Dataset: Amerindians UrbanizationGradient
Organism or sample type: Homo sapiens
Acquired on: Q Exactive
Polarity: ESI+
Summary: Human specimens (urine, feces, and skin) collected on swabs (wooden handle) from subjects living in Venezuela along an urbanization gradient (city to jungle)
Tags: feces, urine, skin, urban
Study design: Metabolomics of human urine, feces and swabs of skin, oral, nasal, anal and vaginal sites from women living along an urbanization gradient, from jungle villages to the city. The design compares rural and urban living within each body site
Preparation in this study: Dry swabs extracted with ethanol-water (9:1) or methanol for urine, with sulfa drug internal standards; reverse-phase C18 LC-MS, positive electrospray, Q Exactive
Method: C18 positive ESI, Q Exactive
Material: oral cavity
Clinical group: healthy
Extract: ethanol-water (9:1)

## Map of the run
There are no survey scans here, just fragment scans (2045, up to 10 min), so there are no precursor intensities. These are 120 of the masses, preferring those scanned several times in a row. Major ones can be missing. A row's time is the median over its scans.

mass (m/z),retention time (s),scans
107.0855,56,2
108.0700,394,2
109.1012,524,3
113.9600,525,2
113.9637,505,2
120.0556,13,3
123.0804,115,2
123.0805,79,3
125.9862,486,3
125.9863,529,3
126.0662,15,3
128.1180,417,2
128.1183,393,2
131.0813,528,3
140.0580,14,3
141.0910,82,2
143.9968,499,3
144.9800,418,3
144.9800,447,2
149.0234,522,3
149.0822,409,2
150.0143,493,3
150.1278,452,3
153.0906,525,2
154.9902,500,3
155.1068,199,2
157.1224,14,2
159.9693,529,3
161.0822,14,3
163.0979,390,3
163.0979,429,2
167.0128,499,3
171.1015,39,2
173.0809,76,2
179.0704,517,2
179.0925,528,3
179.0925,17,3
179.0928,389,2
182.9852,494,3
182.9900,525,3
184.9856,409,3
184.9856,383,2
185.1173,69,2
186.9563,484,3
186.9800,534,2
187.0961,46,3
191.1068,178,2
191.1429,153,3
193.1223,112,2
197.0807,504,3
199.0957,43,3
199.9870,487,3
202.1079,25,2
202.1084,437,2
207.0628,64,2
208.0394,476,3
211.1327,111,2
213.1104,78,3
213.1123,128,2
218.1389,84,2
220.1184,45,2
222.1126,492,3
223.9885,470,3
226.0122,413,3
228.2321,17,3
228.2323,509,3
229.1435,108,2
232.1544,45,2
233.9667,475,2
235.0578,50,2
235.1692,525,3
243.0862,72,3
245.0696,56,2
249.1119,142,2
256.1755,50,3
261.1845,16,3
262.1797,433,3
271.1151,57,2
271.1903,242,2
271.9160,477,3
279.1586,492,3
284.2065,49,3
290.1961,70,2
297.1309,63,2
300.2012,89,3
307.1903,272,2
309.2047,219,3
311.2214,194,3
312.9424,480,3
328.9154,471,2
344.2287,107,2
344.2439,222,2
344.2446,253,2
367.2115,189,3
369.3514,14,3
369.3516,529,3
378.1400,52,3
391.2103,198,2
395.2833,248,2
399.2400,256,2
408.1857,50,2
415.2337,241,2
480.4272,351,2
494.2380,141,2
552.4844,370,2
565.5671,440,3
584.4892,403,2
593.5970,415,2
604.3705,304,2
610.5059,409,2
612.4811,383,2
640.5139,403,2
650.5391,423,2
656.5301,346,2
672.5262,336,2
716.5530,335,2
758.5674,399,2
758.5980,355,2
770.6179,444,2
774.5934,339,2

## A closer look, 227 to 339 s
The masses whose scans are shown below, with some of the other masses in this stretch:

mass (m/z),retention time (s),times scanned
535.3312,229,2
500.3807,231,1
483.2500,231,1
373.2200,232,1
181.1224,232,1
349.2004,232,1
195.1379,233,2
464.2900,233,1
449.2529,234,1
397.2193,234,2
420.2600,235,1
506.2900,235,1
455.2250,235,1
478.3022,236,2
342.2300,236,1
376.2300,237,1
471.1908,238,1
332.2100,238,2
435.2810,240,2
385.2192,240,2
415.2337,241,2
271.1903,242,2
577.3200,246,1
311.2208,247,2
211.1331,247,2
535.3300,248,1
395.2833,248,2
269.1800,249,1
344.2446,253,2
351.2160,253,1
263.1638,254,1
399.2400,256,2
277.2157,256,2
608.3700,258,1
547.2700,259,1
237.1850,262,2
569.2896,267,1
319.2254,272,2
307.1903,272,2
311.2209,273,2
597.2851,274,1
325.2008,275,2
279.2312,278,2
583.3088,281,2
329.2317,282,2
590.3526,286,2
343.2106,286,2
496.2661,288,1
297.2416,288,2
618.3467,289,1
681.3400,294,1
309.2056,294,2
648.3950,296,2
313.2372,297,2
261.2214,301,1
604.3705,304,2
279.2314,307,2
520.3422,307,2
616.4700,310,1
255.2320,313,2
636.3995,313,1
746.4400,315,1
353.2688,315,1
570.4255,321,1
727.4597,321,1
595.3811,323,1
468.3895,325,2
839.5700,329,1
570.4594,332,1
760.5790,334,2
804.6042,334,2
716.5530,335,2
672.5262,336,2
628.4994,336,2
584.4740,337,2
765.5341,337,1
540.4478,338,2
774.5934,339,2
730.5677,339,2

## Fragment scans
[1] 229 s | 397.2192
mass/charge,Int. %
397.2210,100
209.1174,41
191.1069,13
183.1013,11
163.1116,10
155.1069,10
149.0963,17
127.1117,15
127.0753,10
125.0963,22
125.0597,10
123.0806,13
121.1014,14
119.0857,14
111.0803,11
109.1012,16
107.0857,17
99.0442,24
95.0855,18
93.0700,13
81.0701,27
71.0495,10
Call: Tentative composition C19H34NaO7+. Another ion of the same compound would help confirm this. Estimated probability 0.76.
Peak assignments:
71.0495: C4H7O+
81.0701: C6H9+
93.0700: C7H9+
95.0855: C7H11+
99.0442: C5H7O2+
107.0857: C8H11+
109.1012: C8H13+
111.0803: C7H11O+
119.0857: C9H11+
125.0597: C7H9O2+
127.0753: C7H11O2+
127.1117: C8H15O+
149.0963: C10H13O+
155.1069: C9H15O2+
163.1116: C11H15O+
183.1013: C10H15O3+
191.1069: C12H15O2+
209.1174: C12H17O3+
397.2210: C19H34NaO7+ precursor

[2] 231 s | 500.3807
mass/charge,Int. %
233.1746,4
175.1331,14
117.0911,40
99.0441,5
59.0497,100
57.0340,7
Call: [M+NH4]+ of C24H50O9, probably PPG (8), CC(O)COC(C)COC(C)COC(C)COC(C)COC(C)COC(C)COC(C)CO. Estimated probability 0.72. Class: Organooxygen compounds.
Peak assignments:
57.0340: C3H5O+
59.0497: C3H7O+
99.0441: C5H7O2+
117.0911: C6H13O2+
175.1331: C9H19O3+
233.1746: C12H25O4+
Candidates for C24H50O9 [M+NH4]+, with the chance of each:
72% PPG (8), CC(O)COC(C)COC(C)COC(C)COC(C)COC(C)COC(C)COC(C)CO
6% CC(O)COC(C)COC(C)COC(C)COCC(C)OCC(C)OCC(C)OCC(C)O
22% none of these

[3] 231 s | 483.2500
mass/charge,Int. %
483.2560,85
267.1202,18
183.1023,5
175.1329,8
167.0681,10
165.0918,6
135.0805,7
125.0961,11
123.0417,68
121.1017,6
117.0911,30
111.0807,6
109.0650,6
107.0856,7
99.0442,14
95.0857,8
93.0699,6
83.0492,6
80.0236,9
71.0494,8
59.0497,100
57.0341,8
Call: By mass alone: 165.0918 C10H13O2+, 111.0807 C7H11O+, 109.0650 C7H9O+, 107.0856 C8H11+, 95.0857 C7H11+, 93.0699 C7H9+, 80.0236 C3H2N3+, 71.0494 C4H7O+, 59.0497 C3H7O+, 57.0341 C3H5O+. Ranked ion formulas (unconfirmed): C23H41NaO7P+, score 0.10. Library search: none.

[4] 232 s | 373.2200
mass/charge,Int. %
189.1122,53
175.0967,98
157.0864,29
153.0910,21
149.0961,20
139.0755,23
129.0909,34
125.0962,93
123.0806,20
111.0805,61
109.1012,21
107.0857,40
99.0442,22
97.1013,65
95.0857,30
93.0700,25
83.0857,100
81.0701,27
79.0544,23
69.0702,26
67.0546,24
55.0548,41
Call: Tentative composition C19H33O7+. A better scan would help confirm this. Estimated probability 0.84.
Peak assignments:
55.0548: C4H7+
67.0546: C5H7+
69.0702: C5H9+
79.0544: C6H7+
81.0701: C6H9+
83.0857: C6H11+
93.0700: C7H9+
95.0857: C7H11+
97.1013: C7H13+
99.0442: C5H7O2+
107.0857: C8H11+
109.1012: C8H13+
111.0805: C7H11O+
129.0909: C7H13O2+
139.0755: C8H11O2+
149.0961: C10H13O+
153.0910: C9H13O2+
157.0864: C8H13O3+
175.0967: C8H15O4+
189.1122: C9H17O4+

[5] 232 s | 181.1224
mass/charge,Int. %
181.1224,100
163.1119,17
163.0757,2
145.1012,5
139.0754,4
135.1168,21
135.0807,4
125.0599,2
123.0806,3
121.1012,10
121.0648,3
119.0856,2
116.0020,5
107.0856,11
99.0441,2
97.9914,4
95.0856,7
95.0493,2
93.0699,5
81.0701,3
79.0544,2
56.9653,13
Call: [M+H]+ of C11H16O2, probably Dihydroactinidiolide, CC1(C)CCCC2(C)OC(=O)C=C12. Estimated probability 0.81.
Peak assignments:
79.0544: C6H7+
81.0701: C6H9+
93.0699: C7H9+ loss of C4H8O2
95.0493: C6H7O+ loss of C5H10O
95.0856: C7H11+ loss of C4H6O2
99.0441: C5H7O2+ loss of C6H10
107.0856: C8H11+ loss of C3H6O2
119.0856: C9H11+ loss of C2H6O2
121.0648: C8H9O+ loss of C3H8O
125.0599: C7H9O2+ loss of C4H8
135.0807: C9H11O+ loss of C2H6O
135.1168: C10H15+ loss of CH2O2
139.0754: C8H11O2+ loss of C3H6
145.1012: C11H13+ loss of 2 H2O
163.1119: C11H15O+ loss of H2O
181.1224: C11H17O2+ precursor
Candidates for C11H16O2 [M+H]+, with the chance of each:
81% Dihydroactinidiolide, CC1(C)CCCC2(C)OC(=O)C=C12
19% none of these

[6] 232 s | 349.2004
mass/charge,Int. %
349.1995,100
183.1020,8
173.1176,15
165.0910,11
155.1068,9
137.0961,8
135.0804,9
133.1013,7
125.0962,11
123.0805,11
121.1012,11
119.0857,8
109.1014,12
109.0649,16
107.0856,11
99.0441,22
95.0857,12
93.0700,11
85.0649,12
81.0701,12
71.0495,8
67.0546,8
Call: The ion is C20H29O5+. A better scan would help confirm this. Estimated probability 0.97.
Peak assignments:
67.0546: C5H7+
71.0495: C4H7O+
81.0701: C6H9+
85.0649: C5H9O+
93.0700: C7H9+
95.0857: C7H11+
99.0441: C5H7O2+
107.0856: C8H11+
109.0649: C7H9O+
109.1014: C8H13+
119.0857: C9H11+
133.1013: C10H13+
135.0804: C9H11O+
137.0961: C9H13O+
155.1068: C9H15O2+
165.0910: C10H13O2+
173.1176: C9H17O3+
183.1020: C10H15O3+
349.1995: C20H29O5+ precursor

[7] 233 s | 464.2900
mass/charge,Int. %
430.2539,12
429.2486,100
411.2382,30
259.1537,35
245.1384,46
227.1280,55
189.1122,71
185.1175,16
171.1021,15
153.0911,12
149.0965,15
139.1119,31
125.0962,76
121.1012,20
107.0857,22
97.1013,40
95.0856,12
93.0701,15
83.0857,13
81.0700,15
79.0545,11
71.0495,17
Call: By mass alone: 171.1021 C9H15O3+, 149.0965 C10H13O+, 107.0857 C8H11+, 97.1013 C7H13+, 95.0856 C7H11+, 93.0701 C7H9+, 83.0857 C6H11+, 81.0700 C6H9+, 79.0545 C6H7+, 71.0495 C4H7O+. Formula: undetermined. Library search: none.

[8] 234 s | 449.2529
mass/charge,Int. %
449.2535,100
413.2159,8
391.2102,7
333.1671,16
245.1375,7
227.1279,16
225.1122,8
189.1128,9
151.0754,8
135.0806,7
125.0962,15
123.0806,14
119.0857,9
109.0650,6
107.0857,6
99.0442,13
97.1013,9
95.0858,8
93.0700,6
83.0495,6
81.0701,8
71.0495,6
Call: [M+H-H2O]+ of C25H38O8; probably Androsterone glucuronide, CC12CCC3C(CCC4CC(OC5OC(C(=O)O)C(O)C(O)C5O)CCC43C)C1CCC2=O or a near isomer. A better scan would help confirm this. Estimated probability 0.72.
Peak assignments:
71.0495: C4H7O+
81.0701: C6H9+
83.0495: C5H7O+
93.0700: C7H9+
95.0858: C7H11+
97.1013: C7H13+
99.0442: C5H7O2+
107.0857: C8H11+
109.0650: C7H9O+
119.0857: C9H11+
135.0806: C9H11O+
151.0754: C9H11O2+
189.1128: C9H17O4+
225.1122: C12H17O4+
227.1279: C12H19O4+
245.1375: C12H21O5+
391.2102: C22H31O6+ loss of C3H6O
449.2535: C25H37O7+ precursor
Candidates for C25H38O8 [M+H-H2O]+, with the chance of each:
47% Androsterone glucuronide, CC12CCC3C(CCC4CC(OC5OC(C(=O)O)C(O)C(O)C5O)CCC43C)C1CCC2=O
4% CC12CCC3C(CCC4CC(OC(=O)C(O)C(O)C(O)C(O)C=O)CCC43C)C1CCC2=O
4% 5alpha-dihydrotestosterone 17-O-(beta-glucuronate), CC12CCC(=O)CC1CCC1C2CCC2(C)C(OC3OC(C(=O)O)C(O)C(O)C3O)CCC12
45% none of these

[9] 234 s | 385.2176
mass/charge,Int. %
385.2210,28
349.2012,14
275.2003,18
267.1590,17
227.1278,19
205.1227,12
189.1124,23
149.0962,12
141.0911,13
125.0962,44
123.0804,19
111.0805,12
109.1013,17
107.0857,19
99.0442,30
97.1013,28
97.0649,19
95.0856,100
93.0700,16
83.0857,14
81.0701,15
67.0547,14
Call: By mass alone: 109.1013 C8H13+, 107.0857 C8H11+, 97.1013 C7H13+, 95.0856 C7H11+, 93.0700 C7H9+, 83.0857 C6H11+, 81.0701 C6H9+, 67.0547 C5H7+. Formula: undetermined. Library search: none.

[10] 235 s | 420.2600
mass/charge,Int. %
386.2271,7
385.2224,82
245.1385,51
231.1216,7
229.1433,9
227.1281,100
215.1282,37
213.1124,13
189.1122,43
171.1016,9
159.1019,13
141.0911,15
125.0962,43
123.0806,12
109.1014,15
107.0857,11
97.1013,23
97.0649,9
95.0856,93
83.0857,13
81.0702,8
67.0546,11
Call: Tentative composition C20H38NO8+.
Peak assignments:
67.0546: C5H7+
81.0702: C6H9+
83.0857: C6H11+
95.0856: C7H11+
97.0649: C6H9O+
97.1013: C7H13+
107.0857: C8H11+
109.1014: C8H13+
141.0911: C8H13O2+
159.1019: C8H15O3+
171.1016: C9H15O3+
189.1122: C9H17O4+
213.1124: C11H17O4+
215.1282: C11H19O4+
227.1281: C12H19O4+
229.1433: C12H21O4+
231.1216: C11H19O5+
245.1385: C12H21O5+
385.2224: C20H33O7+ loss of H2O + NH3

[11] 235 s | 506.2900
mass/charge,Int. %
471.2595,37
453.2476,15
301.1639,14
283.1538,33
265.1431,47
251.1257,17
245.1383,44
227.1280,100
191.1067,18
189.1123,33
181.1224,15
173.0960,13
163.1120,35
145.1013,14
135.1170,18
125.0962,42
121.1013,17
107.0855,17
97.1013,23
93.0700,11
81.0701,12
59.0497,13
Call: By mass alone: 163.1120 C11H15O+, 145.1013 C11H13+, 135.1170 C10H15+, 107.0855 C8H11+, 97.1013 C7H13+, 93.0700 C7H9+, 81.0701 C6H9+, 59.0497 C3H7O+. Formula: undetermined. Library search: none.

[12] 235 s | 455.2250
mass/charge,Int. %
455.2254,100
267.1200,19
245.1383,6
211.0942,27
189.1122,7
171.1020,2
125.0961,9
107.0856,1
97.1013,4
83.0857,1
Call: Tentative composition C21H36NaO9+.
Peak assignments:
83.0857: C6H11+
97.1013: C7H13+
107.0856: C8H11+
171.1020: C9H15O3+
189.1122: C9H17O4+
211.0942: C9H16NaO4+
245.1383: C12H21O5+
267.1200: C12H20NaO5+
455.2254: C21H36NaO9+ precursor

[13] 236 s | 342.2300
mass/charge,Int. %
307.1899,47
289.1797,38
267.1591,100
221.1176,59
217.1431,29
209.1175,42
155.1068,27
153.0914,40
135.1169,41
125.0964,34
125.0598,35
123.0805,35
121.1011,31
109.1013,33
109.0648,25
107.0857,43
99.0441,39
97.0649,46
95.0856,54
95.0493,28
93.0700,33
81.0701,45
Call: By mass alone: 135.1169 C10H15+, 109.1013 C8H13+, 107.0857 C8H11+, 97.0649 C6H9O+, 95.0856 C7H11+, 93.0700 C7H9+, 81.0701 C6H9+. Formula: undetermined. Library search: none.

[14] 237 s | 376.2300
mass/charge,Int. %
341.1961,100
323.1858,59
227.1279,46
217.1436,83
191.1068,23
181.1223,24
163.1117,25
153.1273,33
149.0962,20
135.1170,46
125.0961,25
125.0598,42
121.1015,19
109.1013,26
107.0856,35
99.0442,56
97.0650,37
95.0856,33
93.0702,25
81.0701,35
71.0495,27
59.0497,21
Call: By mass alone: 135.1170 C10H15+, 109.1013 C8H13+, 107.0856 C8H11+, 99.0442 C5H7O2+, 97.0650 C6H9O+, 95.0856 C7H11+, 93.0702 C7H9+, 81.0701 C6H9+, 71.0495 C4H7O+, 59.0497 C3H7O+. Formula: undetermined. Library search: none.

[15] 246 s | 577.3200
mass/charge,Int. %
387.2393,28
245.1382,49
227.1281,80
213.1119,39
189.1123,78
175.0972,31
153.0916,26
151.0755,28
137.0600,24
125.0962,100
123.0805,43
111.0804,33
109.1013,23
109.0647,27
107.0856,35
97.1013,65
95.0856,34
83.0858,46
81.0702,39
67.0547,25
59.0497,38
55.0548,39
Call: By mass alone: 109.1013 C8H13+, 107.0856 C8H11+, 97.1013 C7H13+, 95.0856 C7H11+, 83.0858 C6H11+, 81.0702 C6H9+, 67.0547 C5H7+, 59.0497 C3H7O+, 55.0548 C4H7+. Ranked ion formulas (unconfirmed): C28H49O12+, score 0.37. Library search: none.

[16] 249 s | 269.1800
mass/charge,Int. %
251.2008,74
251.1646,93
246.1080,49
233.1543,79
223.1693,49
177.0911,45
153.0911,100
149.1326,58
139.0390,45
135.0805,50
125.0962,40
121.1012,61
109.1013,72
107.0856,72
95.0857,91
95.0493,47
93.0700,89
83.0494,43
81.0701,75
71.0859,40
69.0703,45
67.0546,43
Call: By mass alone: 149.1326 C11H17+, 109.1013 C8H13+, 95.0857 C7H11+, 93.0700 C7H9+, 81.0701 C6H9+, 71.0859 C5H11+, 69.0703 C5H9+, 67.0546 C5H7+. Formula: undetermined. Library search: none.

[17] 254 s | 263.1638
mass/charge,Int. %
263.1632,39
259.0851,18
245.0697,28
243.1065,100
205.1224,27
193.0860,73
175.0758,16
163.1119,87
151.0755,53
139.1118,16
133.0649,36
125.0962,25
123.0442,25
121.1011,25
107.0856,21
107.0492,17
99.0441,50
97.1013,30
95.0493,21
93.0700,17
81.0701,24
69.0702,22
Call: The ion is C16H23O3+. Estimated probability 1.00.
Peak assignments:
69.0702: C5H9+
81.0701: C6H9+
93.0700: C7H9+
95.0493: C6H7O+
97.1013: C7H13+
99.0441: C5H7O2+
107.0492: C7H7O+
107.0856: C8H11+
123.0442: C7H7O2+
133.0649: C9H9O+
139.1118: C9H15O+
151.0755: C9H11O2+
163.1119: C11H15O+
175.0758: C11H11O2+ loss of C5H12O
193.0860: C11H13O3+ loss of C5H10
205.1224: C13H17O2+ loss of C3H6O
263.1632: C16H23O3+ precursor

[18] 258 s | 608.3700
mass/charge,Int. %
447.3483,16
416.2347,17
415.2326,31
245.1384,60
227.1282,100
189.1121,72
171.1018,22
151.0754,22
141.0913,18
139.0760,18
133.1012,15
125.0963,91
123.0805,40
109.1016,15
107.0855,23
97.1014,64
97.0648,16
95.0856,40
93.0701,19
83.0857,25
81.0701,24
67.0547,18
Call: By mass alone: 141.0913 C8H13O2+, 133.1012 C10H13+, 109.1016 C8H13+, 107.0855 C8H11+, 97.1014 C7H13+, 95.0856 C7H11+, 93.0701 C7H9+, 83.0857 C6H11+, 81.0701 C6H9+, 67.0547 C5H7+. Formula: undetermined. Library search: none.

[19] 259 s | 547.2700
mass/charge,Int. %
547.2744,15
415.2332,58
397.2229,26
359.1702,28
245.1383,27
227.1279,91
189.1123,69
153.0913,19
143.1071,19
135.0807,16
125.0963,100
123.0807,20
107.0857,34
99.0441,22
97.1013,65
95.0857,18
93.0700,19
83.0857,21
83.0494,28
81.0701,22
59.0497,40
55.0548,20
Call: By mass alone: 143.1071 C8H15O2+, 135.0807 C9H11O+, 107.0857 C8H11+, 97.1013 C7H13+, 95.0857 C7H11+, 93.0700 C7H9+, 83.0857 C6H11+, 83.0494 C5H7O+, 81.0701 C6H9+, 59.0497 C3H7O+, 55.0548 C4H7+. Ranked ion formulas (unconfirmed): C24H44NaO12+, score 0.11. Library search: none.

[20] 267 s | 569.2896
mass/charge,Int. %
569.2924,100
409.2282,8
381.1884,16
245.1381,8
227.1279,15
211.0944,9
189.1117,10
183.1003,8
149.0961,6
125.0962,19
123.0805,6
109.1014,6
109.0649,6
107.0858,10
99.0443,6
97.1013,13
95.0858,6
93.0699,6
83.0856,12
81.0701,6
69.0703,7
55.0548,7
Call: Tentative composition C27H46NaO11+. Another ion of the same compound would help confirm this. Estimated probability 0.69.
Peak assignments:
55.0548: C4H7+
69.0703: C5H9+
81.0701: C6H9+
83.0856: C6H11+
93.0699: C7H9+
95.0858: C7H11+
97.1013: C7H13+
99.0443: C5H7O2+
107.0858: C8H11+
109.0649: C7H9O+
109.1014: C8H13+
149.0961: C10H13O+
183.1003: C8H16NaO3+
189.1117: C9H17O4+
211.0944: C9H16NaO4+
227.1279: C12H19O4+
245.1381: C12H21O5+
381.1884: C18H30NaO7+
569.2924: C27H46NaO11+ precursor

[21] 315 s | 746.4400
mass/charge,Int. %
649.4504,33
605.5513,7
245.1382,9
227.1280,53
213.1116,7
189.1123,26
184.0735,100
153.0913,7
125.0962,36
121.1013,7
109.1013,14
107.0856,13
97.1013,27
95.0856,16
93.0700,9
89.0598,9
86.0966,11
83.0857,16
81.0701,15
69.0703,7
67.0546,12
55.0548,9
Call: By mass alone: 109.1013 C8H13+, 107.0856 C8H11+, 97.1013 C7H13+, 95.0856 C7H11+, 93.0700 C7H9+, 89.0598 C4H9O2+, 86.0966 C5H12N+, 83.0857 C6H11+, 81.0701 C6H9+, 69.0703 C5H9+, 67.0546 C5H7+, 55.0548 C4H7+. Ranked ion formulas (unconfirmed): C48H60NO6+, score 0.12. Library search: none.

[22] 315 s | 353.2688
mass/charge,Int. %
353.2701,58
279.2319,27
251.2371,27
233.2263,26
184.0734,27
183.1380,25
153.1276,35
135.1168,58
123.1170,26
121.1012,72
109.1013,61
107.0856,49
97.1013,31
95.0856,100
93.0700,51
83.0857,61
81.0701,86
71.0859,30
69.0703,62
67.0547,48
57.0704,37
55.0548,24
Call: Tentatively the lipid MG 18:2;O (C21H38O5, [M+H-H2O]+). Estimated probability 0.52.
Peak assignments:
55.0548: C4H7+
57.0704: C4H9+
67.0547: C5H7+
69.0703: C5H9+
71.0859: C5H11+
81.0701: C6H9+
83.0857: C6H11+
93.0700: C7H9+
95.0856: C7H11+
97.1013: C7H13+
107.0856: C8H11+
109.1013: C8H13+
123.1170: C9H15+
135.1168: C10H15+
153.1276: C10H17O+
183.1380: C11H19O2+
233.2263: C17H29+
251.2371: C17H31O+
279.2319: C18H31O2+ loss of C3H6O2
353.2701: C21H37O4+ precursor

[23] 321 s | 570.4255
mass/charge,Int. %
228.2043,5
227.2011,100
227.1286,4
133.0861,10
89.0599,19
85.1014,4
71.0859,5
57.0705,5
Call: [M+NH4]+ of C28H56O10; probably CCCCCCCCCCCC(=O)OCCOCCOCCOCCOCCOCCOCCOCCO or a near isomer. Estimated probability 0.73.
Peak assignments:
57.0705: C4H9+
71.0859: C5H11+
85.1014: C6H13+
89.0599: C4H9O2+
133.0861: C6H13O3+
227.1286: C12H19O4+
227.2011: C14H27O2+

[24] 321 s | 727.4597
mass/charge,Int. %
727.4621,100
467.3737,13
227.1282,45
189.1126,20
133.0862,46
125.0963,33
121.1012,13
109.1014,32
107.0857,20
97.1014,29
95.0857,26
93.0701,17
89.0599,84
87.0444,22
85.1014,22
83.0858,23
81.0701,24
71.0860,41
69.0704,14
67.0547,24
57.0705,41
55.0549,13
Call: C37H68NaO12+; most likely C37H68O12 as [M+Na]+. No structure assigned. Another ion of the same compound would help confirm this. Estimated probability 0.71.
Peak assignments:
55.0549: C4H7+
57.0705: C4H9+
67.0547: C5H7+
69.0704: C5H9+
71.0860: C5H11+
81.0701: C6H9+
83.0858: C6H11+
85.1014: C6H13+
87.0444: C4H7O2+
89.0599: C4H9O2+
93.0701: C7H9+
95.0857: C7H11+
97.1014: C7H13+
107.0857: C8H11+
109.1014: C8H13+
133.0862: C6H13O3+
189.1126: C9H17O4+
227.1282: C12H19O4+
727.4621: C37H68NaO12+ precursor

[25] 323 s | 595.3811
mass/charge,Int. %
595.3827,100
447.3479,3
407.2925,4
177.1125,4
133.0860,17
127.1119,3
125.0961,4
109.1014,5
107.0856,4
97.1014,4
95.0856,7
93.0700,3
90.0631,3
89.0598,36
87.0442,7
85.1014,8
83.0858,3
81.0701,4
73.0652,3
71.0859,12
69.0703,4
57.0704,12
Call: C31H56NaO9+; most likely C31H56O9 as [M+Na]+. No structure assigned. Another ion of the same compound would help confirm this. Estimated probability 0.70.
Peak assignments:
57.0704: C4H9+
69.0703: C5H9+
71.0859: C5H11+
73.0652: C4H9O+
81.0701: C6H9+
83.0858: C6H11+
85.1014: C6H13+
87.0442: C4H7O2+
93.0700: C7H9+
95.0856: C7H11+
97.1014: C7H13+
107.0856: C8H11+
109.1014: C8H13+
127.1119: C8H15O+
407.2925: C28H39O2+
447.3479: C28H47O4+
595.3827: C31H56NaO9+ precursor

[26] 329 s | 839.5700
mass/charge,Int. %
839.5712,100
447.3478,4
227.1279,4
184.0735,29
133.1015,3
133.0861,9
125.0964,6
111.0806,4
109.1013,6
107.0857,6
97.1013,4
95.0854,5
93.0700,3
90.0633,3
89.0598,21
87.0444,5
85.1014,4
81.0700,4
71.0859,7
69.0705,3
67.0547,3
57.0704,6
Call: By mass alone: 133.1015 C10H13+, 109.1013 C8H13+, 107.0857 C8H11+, 97.1013 C7H13+, 95.0854 C7H11+, 93.0700 C7H9+, 89.0598 C4H9O2+, 87.0444 C4H7O2+, 85.1014 C6H13+, 81.0700 C6H9+, 71.0859 C5H11+, 69.0705 C5H9+, 67.0547 C5H7+, 57.0704 C4H9+. Often a marker: 89.0598 (polyethylene glycol unit); isomers are possible. Formula: undetermined. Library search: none.

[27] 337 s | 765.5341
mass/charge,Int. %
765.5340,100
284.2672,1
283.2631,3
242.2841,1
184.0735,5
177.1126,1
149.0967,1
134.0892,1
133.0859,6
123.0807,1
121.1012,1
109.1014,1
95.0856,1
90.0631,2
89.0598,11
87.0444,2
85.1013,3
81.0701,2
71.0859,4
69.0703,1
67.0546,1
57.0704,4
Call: By mass alone: 149.0967 C10H13O+, 109.1014 C8H13+, 95.0856 C7H11+, 89.0598 C4H9O2+, 87.0444 C4H7O2+, 85.1013 C6H13+, 81.0701 C6H9+, 71.0859 C5H11+, 69.0703 C5H9+, 67.0546 C5H7+, 57.0704 C4H9+. Often a marker: 89.0598 (polyethylene glycol unit); isomers are possible. Formula: undetermined. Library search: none.

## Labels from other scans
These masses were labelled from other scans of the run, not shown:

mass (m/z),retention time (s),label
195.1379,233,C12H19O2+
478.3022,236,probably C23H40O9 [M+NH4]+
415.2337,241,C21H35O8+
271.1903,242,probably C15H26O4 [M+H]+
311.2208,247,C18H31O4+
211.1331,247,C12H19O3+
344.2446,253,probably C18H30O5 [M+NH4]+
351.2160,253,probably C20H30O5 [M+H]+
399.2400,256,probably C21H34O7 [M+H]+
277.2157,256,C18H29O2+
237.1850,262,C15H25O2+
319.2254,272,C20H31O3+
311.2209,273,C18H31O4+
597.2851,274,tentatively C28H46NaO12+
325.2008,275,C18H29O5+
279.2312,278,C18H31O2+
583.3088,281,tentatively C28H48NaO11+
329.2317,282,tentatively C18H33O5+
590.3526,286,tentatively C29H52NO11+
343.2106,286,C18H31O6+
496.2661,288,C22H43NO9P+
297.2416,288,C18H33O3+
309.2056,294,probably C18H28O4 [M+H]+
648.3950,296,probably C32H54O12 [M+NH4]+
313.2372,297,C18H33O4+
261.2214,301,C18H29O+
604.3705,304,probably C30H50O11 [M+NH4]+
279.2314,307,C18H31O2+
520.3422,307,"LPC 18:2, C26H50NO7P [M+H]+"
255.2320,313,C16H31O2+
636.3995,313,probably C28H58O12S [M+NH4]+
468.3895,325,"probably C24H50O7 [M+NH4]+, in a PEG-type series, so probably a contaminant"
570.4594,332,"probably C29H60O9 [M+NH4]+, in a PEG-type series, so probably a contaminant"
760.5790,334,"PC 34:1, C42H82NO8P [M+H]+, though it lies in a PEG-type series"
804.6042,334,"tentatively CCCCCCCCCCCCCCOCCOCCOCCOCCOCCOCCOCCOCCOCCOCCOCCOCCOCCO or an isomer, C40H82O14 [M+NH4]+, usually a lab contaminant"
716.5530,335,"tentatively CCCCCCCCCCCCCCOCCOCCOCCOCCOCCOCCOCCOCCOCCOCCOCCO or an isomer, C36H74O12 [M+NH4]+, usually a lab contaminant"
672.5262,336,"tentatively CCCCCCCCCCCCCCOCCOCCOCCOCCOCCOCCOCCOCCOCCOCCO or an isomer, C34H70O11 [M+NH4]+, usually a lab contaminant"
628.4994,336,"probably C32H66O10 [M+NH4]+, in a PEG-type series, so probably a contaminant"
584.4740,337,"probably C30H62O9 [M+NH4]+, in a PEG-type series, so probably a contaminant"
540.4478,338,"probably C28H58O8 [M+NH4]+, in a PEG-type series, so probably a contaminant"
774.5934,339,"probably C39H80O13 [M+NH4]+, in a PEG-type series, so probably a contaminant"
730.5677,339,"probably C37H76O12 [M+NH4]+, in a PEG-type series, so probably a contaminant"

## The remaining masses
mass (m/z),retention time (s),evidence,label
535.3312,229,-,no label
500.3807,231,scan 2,"likely PPG (8), C24H50O9 [M+NH4]+, usually a lab contaminant"
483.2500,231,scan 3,no label
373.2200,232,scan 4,tentatively C19H33O7+
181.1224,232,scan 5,"likely Dihydroactinidiolide, C11H16O2 [M+H]+"
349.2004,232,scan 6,probably C20H29O5+
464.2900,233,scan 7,no label
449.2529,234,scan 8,"likely Androsterone glucuronide or an isomer, C25H38O8 [M+H-H2O]+"
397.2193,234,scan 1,tentatively C19H34NaO7+
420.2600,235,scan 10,tentatively C20H38NO8+
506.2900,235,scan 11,no label
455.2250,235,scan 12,tentatively C21H36NaO9+
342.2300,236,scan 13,no label
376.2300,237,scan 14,no label
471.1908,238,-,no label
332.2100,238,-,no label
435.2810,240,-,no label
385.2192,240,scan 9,no label
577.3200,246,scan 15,no label
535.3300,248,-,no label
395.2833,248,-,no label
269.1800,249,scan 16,no label
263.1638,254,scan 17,C16H23O3+
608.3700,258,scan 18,no label
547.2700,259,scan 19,no label
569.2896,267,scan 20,tentatively C27H46NaO11+
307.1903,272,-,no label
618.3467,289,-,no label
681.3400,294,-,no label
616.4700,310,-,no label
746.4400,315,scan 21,no label
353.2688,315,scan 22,"tentatively MG 18:2;O, C21H38O5 [M+H-H2O]+"
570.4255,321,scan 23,"likely CCCCCCCCCCCC(=O)OCCOCCOCCOCCOCCOCCOCCOCCO or an isomer, C28H56O10 [M+NH4]+, usually a lab contaminant"
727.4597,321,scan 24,probably C37H68O12 [M+Na]+
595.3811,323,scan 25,probably C31H56O9 [M+Na]+
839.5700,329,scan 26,no label
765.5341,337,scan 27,no label